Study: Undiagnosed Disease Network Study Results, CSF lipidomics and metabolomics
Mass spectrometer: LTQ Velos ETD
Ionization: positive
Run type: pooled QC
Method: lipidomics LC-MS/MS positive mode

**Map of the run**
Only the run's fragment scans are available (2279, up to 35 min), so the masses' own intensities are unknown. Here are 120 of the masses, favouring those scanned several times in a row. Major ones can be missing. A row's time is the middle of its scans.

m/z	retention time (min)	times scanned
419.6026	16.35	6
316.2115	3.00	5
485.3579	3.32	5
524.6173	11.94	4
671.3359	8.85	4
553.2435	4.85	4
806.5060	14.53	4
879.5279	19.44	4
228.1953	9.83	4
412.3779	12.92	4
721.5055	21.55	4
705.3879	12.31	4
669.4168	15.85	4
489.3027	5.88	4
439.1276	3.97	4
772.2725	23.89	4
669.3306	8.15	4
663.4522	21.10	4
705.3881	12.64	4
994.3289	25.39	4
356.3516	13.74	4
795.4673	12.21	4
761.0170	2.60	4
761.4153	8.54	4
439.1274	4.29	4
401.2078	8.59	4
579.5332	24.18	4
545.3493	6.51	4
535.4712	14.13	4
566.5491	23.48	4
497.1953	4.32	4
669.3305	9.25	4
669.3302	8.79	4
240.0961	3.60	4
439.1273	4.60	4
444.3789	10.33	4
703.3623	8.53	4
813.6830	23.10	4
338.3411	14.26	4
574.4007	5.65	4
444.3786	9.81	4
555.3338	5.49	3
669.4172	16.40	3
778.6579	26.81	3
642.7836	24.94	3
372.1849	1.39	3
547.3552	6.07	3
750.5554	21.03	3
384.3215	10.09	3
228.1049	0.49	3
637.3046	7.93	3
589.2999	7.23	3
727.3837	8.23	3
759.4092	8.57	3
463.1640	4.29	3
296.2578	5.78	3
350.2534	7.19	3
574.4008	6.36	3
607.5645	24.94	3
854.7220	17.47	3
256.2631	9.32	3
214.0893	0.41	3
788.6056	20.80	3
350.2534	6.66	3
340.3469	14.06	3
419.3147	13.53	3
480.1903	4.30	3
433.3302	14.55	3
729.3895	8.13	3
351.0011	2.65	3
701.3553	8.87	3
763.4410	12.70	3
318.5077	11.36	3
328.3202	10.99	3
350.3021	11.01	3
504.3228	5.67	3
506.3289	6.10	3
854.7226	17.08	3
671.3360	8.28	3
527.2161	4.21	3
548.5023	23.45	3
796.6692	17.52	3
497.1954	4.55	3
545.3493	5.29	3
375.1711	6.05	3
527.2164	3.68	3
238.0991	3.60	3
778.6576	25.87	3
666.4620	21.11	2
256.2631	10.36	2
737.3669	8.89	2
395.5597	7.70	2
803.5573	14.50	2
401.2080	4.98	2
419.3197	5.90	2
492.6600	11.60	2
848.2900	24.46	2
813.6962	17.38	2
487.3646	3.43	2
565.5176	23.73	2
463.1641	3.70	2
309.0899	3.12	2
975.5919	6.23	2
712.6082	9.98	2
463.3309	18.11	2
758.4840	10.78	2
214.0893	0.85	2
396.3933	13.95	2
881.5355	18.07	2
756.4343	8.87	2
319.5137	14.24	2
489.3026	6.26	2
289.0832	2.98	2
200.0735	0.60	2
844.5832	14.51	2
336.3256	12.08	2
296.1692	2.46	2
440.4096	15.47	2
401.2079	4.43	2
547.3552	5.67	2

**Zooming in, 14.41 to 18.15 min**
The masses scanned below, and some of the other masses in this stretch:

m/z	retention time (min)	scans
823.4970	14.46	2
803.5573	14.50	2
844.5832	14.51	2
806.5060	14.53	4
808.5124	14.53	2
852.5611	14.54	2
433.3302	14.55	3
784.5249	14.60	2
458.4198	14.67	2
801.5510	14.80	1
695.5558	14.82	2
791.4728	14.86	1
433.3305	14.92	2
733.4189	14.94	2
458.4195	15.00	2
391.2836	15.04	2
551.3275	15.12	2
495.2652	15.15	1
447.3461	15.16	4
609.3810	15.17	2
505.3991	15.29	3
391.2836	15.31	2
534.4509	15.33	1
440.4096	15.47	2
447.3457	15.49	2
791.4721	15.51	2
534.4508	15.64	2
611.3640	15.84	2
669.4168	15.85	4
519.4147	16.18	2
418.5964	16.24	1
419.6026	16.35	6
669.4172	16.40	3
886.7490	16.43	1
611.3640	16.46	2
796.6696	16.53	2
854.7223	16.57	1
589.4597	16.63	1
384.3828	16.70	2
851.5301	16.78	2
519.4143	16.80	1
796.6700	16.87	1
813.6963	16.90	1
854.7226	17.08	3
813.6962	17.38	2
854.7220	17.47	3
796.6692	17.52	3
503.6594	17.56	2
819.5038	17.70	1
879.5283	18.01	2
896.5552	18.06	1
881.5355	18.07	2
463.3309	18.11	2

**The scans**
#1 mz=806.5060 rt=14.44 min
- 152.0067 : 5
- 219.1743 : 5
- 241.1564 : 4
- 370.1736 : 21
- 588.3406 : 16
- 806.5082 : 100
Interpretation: Tentatively CC(C)Cc1cc(Cn2c(=O)n(Cc3cc(CC(C)C)c(O)c(C(C)(C)C)c3)c(=O)n(Cc3cc(CC(C)C)c(O)c(C(C)(C)C)c3)c2=O)cc(C(C)(C)C)c1O or a related isomer (C48H69N3O6, [M+Na]+). (p = 0.51). Likely class: Benzene and substituted derivatives.
Annotated peaks: m/z 152.0067 C3H3N3NaO3+ | m/z 806.5082 C48H69N3NaO6+ precursor

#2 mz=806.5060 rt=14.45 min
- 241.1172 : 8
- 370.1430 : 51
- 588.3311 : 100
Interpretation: C48H69N3NaO6+; most likely C48H69N3O6 as [M+Na]+. No structure assigned. (p = 0.75) Likely class: Benzene and substituted derivatives. A better scan would help confirm this.

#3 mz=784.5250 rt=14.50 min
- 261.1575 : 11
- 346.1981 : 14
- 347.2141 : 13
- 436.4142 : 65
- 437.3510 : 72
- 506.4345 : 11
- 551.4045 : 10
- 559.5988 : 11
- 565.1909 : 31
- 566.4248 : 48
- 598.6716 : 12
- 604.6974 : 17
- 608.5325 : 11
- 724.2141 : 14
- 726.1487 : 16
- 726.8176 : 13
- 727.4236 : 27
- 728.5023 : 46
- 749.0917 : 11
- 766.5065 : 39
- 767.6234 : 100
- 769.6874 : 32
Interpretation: Elutes with scan 1, and together they fit one molecule, C48H69N3O6, as [M+Na]+ there and [M+H]+ here. That would make the ion C48H70N3O6+.

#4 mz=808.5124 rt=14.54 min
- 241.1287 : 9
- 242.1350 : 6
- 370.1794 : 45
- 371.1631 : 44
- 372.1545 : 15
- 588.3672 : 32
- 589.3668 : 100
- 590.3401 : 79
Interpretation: Best ion formula, uncertain: C48H69N3NaO6+. What was isolated is the M+2 isotope of that ion. (p = 0.52)

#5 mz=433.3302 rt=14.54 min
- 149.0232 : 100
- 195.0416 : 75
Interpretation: Best ion formula, uncertain: C27H45O4+. (p = 0.63). Likely class: Benzene and substituted derivatives.
Annotated peaks: m/z 149.0232 C8H5O3+

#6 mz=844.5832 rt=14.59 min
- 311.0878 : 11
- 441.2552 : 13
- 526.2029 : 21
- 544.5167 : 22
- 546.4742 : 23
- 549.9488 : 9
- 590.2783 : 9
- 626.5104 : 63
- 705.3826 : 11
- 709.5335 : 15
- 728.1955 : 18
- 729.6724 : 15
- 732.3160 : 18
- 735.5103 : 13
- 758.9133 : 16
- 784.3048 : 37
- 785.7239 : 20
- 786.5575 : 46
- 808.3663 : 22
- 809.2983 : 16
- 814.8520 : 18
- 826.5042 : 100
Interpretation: Best ion formula, uncertain: C49H83NO8P+. A better scan would help confirm this.

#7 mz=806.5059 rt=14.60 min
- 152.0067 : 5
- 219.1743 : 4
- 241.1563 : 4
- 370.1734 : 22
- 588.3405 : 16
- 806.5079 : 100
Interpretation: Tentatively CC(C)Cc1cc(Cn2c(=O)n(Cc3cc(CC(C)C)c(O)c(C(C)(C)C)c3)c(=O)n(Cc3cc(CC(C)C)c(O)c(C(C)(C)C)c3)c2=O)cc(C(C)(C)C)c1O or a related isomer (C48H69N3O6, [M+Na]+). (p = 0.51).
Annotated peaks: m/z 152.0067 C3H3N3NaO3+ | m/z 806.5079 C48H69N3NaO6+ precursor

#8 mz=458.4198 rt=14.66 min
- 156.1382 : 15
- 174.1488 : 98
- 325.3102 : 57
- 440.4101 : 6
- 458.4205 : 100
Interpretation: Best ion formula, uncertain: C27H56NO4+. A better scan would help confirm this. (p = 0.87).
Annotated peaks: m/z 156.1382 C9H18NO+ | m/z 174.1488 C9H20NO2+ | m/z 325.3102 C21H41O2+ | m/z 440.4101 C27H54NO3+ loss of H2O | m/z 458.4205 C27H56NO4+ precursor

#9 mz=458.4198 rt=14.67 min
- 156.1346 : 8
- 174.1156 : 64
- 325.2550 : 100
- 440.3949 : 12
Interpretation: Best ion formula, uncertain: C27H56NO4+. A better scan would help confirm this. Some main peaks are unassigned, so the spectrum may be mixed.

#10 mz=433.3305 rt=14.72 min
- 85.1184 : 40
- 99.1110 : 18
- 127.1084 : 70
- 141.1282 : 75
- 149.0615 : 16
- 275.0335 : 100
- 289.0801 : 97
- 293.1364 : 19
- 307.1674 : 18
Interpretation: Best ion formula, uncertain: C27H45O4+. A better scan would help confirm this. Some main peaks are unassigned, so the spectrum may be mixed.

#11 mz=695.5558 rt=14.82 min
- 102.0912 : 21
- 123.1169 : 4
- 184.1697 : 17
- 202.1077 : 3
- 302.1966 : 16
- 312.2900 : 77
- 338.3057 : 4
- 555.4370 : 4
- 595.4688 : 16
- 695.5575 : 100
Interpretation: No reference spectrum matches. Candidate ion formulas, none certain: C40H75N2O7+, score 0.13.

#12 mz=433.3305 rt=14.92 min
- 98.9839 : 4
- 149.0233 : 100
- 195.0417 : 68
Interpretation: Best ion formula, uncertain: C27H45O4+. (p = 0.63). Likely class: Benzene and substituted derivatives.
Annotated peaks: m/z 149.0233 C8H5O3+

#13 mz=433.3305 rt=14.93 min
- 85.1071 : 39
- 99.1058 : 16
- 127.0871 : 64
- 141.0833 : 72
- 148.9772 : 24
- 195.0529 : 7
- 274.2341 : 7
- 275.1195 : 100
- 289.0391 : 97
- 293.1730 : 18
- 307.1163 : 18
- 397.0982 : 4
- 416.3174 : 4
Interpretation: Best ion formula, uncertain: C27H45O4+. A better scan would help confirm this. Some main peaks are unassigned, so the spectrum may be mixed.

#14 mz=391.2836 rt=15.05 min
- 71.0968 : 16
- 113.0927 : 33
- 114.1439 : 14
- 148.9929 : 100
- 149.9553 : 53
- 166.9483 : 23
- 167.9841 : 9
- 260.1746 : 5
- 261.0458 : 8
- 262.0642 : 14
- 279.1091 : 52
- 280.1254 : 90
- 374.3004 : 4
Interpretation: Ion formula C24H39O4+; adduct and structure open. A better scan would help confirm this. Some main peaks are unassigned, so the spectrum may be mixed.

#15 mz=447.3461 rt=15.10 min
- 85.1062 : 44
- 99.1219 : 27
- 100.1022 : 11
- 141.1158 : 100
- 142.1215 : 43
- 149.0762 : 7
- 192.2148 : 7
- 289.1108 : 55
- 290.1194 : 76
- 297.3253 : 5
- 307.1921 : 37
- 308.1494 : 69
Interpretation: Ion formula C28H47O4+; adduct and structure open. A better scan would help confirm this. Some main peaks are unassigned, so the spectrum may be mixed.

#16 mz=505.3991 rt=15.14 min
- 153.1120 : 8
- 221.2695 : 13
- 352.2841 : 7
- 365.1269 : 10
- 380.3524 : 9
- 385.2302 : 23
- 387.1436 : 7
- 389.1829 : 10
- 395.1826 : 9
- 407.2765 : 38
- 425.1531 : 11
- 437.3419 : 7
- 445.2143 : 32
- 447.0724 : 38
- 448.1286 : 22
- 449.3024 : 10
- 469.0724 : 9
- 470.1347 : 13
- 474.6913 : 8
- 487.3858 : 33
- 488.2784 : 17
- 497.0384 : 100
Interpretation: Best ion formula, uncertain: C30H53N2O4+. A better scan would help confirm this. Some main peaks are unassigned, so the spectrum may be mixed.

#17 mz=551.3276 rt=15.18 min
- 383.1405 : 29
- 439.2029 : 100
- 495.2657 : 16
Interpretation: [M+H]+ of C34H47O4P; best candidate, uncertain: bis(2,4-ditert-butylphenyl) phenyl phosphate, CC(C)(C)c1ccc(OP(=O)(Oc2ccccc2)Oc2ccc(C(C)(C)C)cc2C(C)(C)C)c(C(C)(C)C)c1. (p = 0.55). Likely class: Organic phosphoric acids and derivatives.
Annotated peaks: m/z 383.1405 C22H24O4P+ | m/z 439.2029 C26H32O4P+ | m/z 495.2657 C30H40O4P+ loss of C4H8
Candidates for C34H47O4P [M+H]+, with the chance of each: bis(2,4-ditert-butylphenyl) phenyl phosphate, CC(C)(C)c1ccc(OP(=O)(Oc2ccccc2)Oc2ccc(C(C)(C)C)cc2C(C)(C)C)c(C(C)(C)C)c1, p=55% | other, p=45%

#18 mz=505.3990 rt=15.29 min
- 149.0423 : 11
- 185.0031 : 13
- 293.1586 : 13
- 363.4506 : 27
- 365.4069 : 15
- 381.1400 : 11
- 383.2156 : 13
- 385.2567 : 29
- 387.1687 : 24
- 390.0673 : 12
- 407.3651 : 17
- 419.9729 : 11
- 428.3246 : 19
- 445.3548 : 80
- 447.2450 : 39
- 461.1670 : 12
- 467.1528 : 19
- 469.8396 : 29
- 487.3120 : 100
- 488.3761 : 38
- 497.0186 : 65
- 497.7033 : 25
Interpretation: Best ion formula, uncertain: C30H53N2O4+. A better scan would help confirm this. Some main peaks are unassigned, so the spectrum may be mixed.

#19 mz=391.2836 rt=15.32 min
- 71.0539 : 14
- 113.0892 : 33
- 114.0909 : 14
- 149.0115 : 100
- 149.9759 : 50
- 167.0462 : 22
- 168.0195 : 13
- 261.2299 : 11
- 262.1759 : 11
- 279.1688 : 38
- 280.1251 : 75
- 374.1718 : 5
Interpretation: Best ion formula, uncertain: C24H39O4+. A better scan would help confirm this. Some main peaks are unassigned, so the spectrum may be mixed.

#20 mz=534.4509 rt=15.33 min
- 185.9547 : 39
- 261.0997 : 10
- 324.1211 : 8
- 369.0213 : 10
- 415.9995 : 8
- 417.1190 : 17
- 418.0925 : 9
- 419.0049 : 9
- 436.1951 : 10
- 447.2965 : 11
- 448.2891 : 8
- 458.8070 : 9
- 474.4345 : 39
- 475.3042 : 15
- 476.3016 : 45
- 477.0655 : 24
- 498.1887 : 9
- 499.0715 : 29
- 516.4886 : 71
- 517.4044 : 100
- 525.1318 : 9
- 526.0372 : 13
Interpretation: Best ion formula, uncertain: C33H60NO4+. A better scan would help confirm this. Some main peaks are unassigned, so the spectrum may be mixed.

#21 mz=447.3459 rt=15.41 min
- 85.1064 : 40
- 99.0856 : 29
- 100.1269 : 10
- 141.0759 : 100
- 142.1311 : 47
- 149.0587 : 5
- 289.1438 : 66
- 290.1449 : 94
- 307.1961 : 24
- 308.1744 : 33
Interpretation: Best ion formula, uncertain: C28H47O4+. A better scan would help confirm this. Some main peaks are unassigned, so the spectrum may be mixed.

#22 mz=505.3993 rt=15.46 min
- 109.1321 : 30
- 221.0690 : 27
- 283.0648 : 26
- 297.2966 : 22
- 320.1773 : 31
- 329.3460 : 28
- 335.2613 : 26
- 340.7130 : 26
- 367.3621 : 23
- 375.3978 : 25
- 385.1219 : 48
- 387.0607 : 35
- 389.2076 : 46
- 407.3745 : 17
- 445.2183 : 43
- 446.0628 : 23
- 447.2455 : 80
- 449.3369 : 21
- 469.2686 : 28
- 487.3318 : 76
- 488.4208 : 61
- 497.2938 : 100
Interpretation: Best ion formula, uncertain: C30H53N2O4+. A better scan would help confirm this. Some main peaks are unassigned, so the spectrum may be mixed.

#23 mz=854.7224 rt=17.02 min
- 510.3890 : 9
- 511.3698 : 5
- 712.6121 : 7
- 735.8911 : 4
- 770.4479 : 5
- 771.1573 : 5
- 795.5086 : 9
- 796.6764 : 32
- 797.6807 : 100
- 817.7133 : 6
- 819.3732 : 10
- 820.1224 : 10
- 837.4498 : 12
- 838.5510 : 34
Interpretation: Best ion formula, uncertain: C54H96NO6+. Some main peaks are unassigned, so the spectrum may be mixed.

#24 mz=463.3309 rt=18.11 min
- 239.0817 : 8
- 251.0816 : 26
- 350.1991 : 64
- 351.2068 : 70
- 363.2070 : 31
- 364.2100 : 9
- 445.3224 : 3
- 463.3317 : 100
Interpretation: Tentatively 1,4-bis(octylamino)anthracene-9,10-dione, CCCCCCCCNc1ccc(NCCCCCCCC)c2c1C(=O)c1ccccc1C2=O or a related isomer (C30H42N2O2, [M+H]+). (p = 0.52). Likely class: Anthracenes.
Annotated peaks: m/z 239.0817 C14H11N2O2+ | m/z 251.0816 C15H11N2O2+ | m/z 351.2068 C22H27N2O2+ | m/z 363.2070 C23H27N2O2+ | m/z 445.3224 C30H41N2O+ loss of H2O | m/z 463.3317 C30H43N2O2+ precursor
Candidates for C30H42N2O2 [M+H]+, with the chance of each: 1,4-bis(octylamino)anthracene-9,10-dione, CCCCCCCCNc1ccc(NCCCCCCCC)c2c1C(=O)c1ccccc1C2=O, p=26% | 1,4-bis(2-ethylhexylamino)anthracene-9,10-dione, CCCCC(CC)CNc1ccc(NCC(CC)CCCC)c2c1C(=O)c1ccccc1C2=O, p=26% | other, p=48%

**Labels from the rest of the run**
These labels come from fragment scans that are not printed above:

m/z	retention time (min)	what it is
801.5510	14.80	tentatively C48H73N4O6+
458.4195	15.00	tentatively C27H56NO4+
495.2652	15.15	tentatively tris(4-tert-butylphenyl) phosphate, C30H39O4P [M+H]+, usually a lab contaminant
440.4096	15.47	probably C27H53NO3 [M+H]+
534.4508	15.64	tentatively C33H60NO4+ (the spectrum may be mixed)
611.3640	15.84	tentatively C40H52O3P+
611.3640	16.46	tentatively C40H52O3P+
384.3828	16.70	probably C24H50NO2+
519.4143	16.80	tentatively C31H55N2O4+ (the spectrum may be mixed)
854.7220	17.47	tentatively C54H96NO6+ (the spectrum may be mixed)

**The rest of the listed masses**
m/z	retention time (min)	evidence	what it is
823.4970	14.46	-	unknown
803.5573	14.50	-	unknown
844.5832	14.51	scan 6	tentatively C49H83NO8P+
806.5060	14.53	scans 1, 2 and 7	tentatively CC(C)Cc1cc(Cn2c(=O)n(Cc3cc(CC(C)C)c(O)c(C(C)(C)C)c3)c(=O)n(Cc3cc(CC(C)C)c(O)c(C(C)(C)C)c3)c2=O)cc(C(C)(C)C)c1O or an isomer, C48H69N3O6 [M+Na]+, usually a lab contaminant
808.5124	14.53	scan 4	perhaps an isotope peak of C48H69N3NaO6+
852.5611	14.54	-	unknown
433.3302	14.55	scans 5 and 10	tentatively C27H45O4+
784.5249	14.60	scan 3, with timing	probably [M+H]+ of the molecule that gives 806.5060 (C48H69N3O6), usually a lab contaminant
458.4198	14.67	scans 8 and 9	tentatively C27H56NO4+
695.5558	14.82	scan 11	unknown
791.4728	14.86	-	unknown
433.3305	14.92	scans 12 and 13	tentatively C27H45O4+
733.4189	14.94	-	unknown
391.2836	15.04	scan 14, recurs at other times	probably C24H39O4+ (the spectrum may be mixed) (perhaps background, or a peak's tail)
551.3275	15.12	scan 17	tentatively bis(2,4-ditert-butylphenyl) phenyl phosphate, C34H47O4P [M+H]+, usually a lab contaminant
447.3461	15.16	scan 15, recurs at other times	probably C28H47O4+ (the spectrum may be mixed) (perhaps background, or a peak's tail)
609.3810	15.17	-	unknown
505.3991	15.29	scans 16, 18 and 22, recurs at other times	tentatively C30H53N2O4+ (the spectrum may be mixed) (perhaps background, or a peak's tail)
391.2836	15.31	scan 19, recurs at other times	tentatively C24H39O4+ (the spectrum may be mixed) (perhaps background, or a peak's tail)
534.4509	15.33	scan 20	tentatively C33H60NO4+ (the spectrum may be mixed)
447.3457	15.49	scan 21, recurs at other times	tentatively C28H47O4+ (the spectrum may be mixed) (perhaps background, or a peak's tail)
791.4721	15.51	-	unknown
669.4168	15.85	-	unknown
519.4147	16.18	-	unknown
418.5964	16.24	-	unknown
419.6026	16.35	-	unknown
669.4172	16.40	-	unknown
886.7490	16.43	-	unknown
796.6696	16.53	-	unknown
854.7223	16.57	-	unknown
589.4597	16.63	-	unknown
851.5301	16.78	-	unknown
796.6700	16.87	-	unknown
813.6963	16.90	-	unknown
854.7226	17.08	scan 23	tentatively C54H96NO6+ (the spectrum may be mixed)
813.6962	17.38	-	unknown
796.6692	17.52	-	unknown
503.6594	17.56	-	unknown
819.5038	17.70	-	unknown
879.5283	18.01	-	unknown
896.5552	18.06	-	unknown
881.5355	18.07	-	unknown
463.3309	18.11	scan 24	tentatively 1,4-bis(octylamino)anthracene-9,10-dione or an isomer, C30H42N2O2 [M+H]+, usually a lab contaminant

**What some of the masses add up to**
- At 14.53 min, 2 masses probably come from one molecule, tentatively CC(C)Cc1cc(Cn2c(=O)n(Cc3cc(CC(C)C)c(O)c(C(C)(C)C)c3)c(=O)n(Cc3cc(CC(C)C)c(O)c(C(C)(C)C)c3)c2=O)cc(C(C)(C)C)c1O or an isomer (C48H69N3O6), usually a lab contaminant: 806.5060 [M+Na]+ and 784.5249 [M+H]+.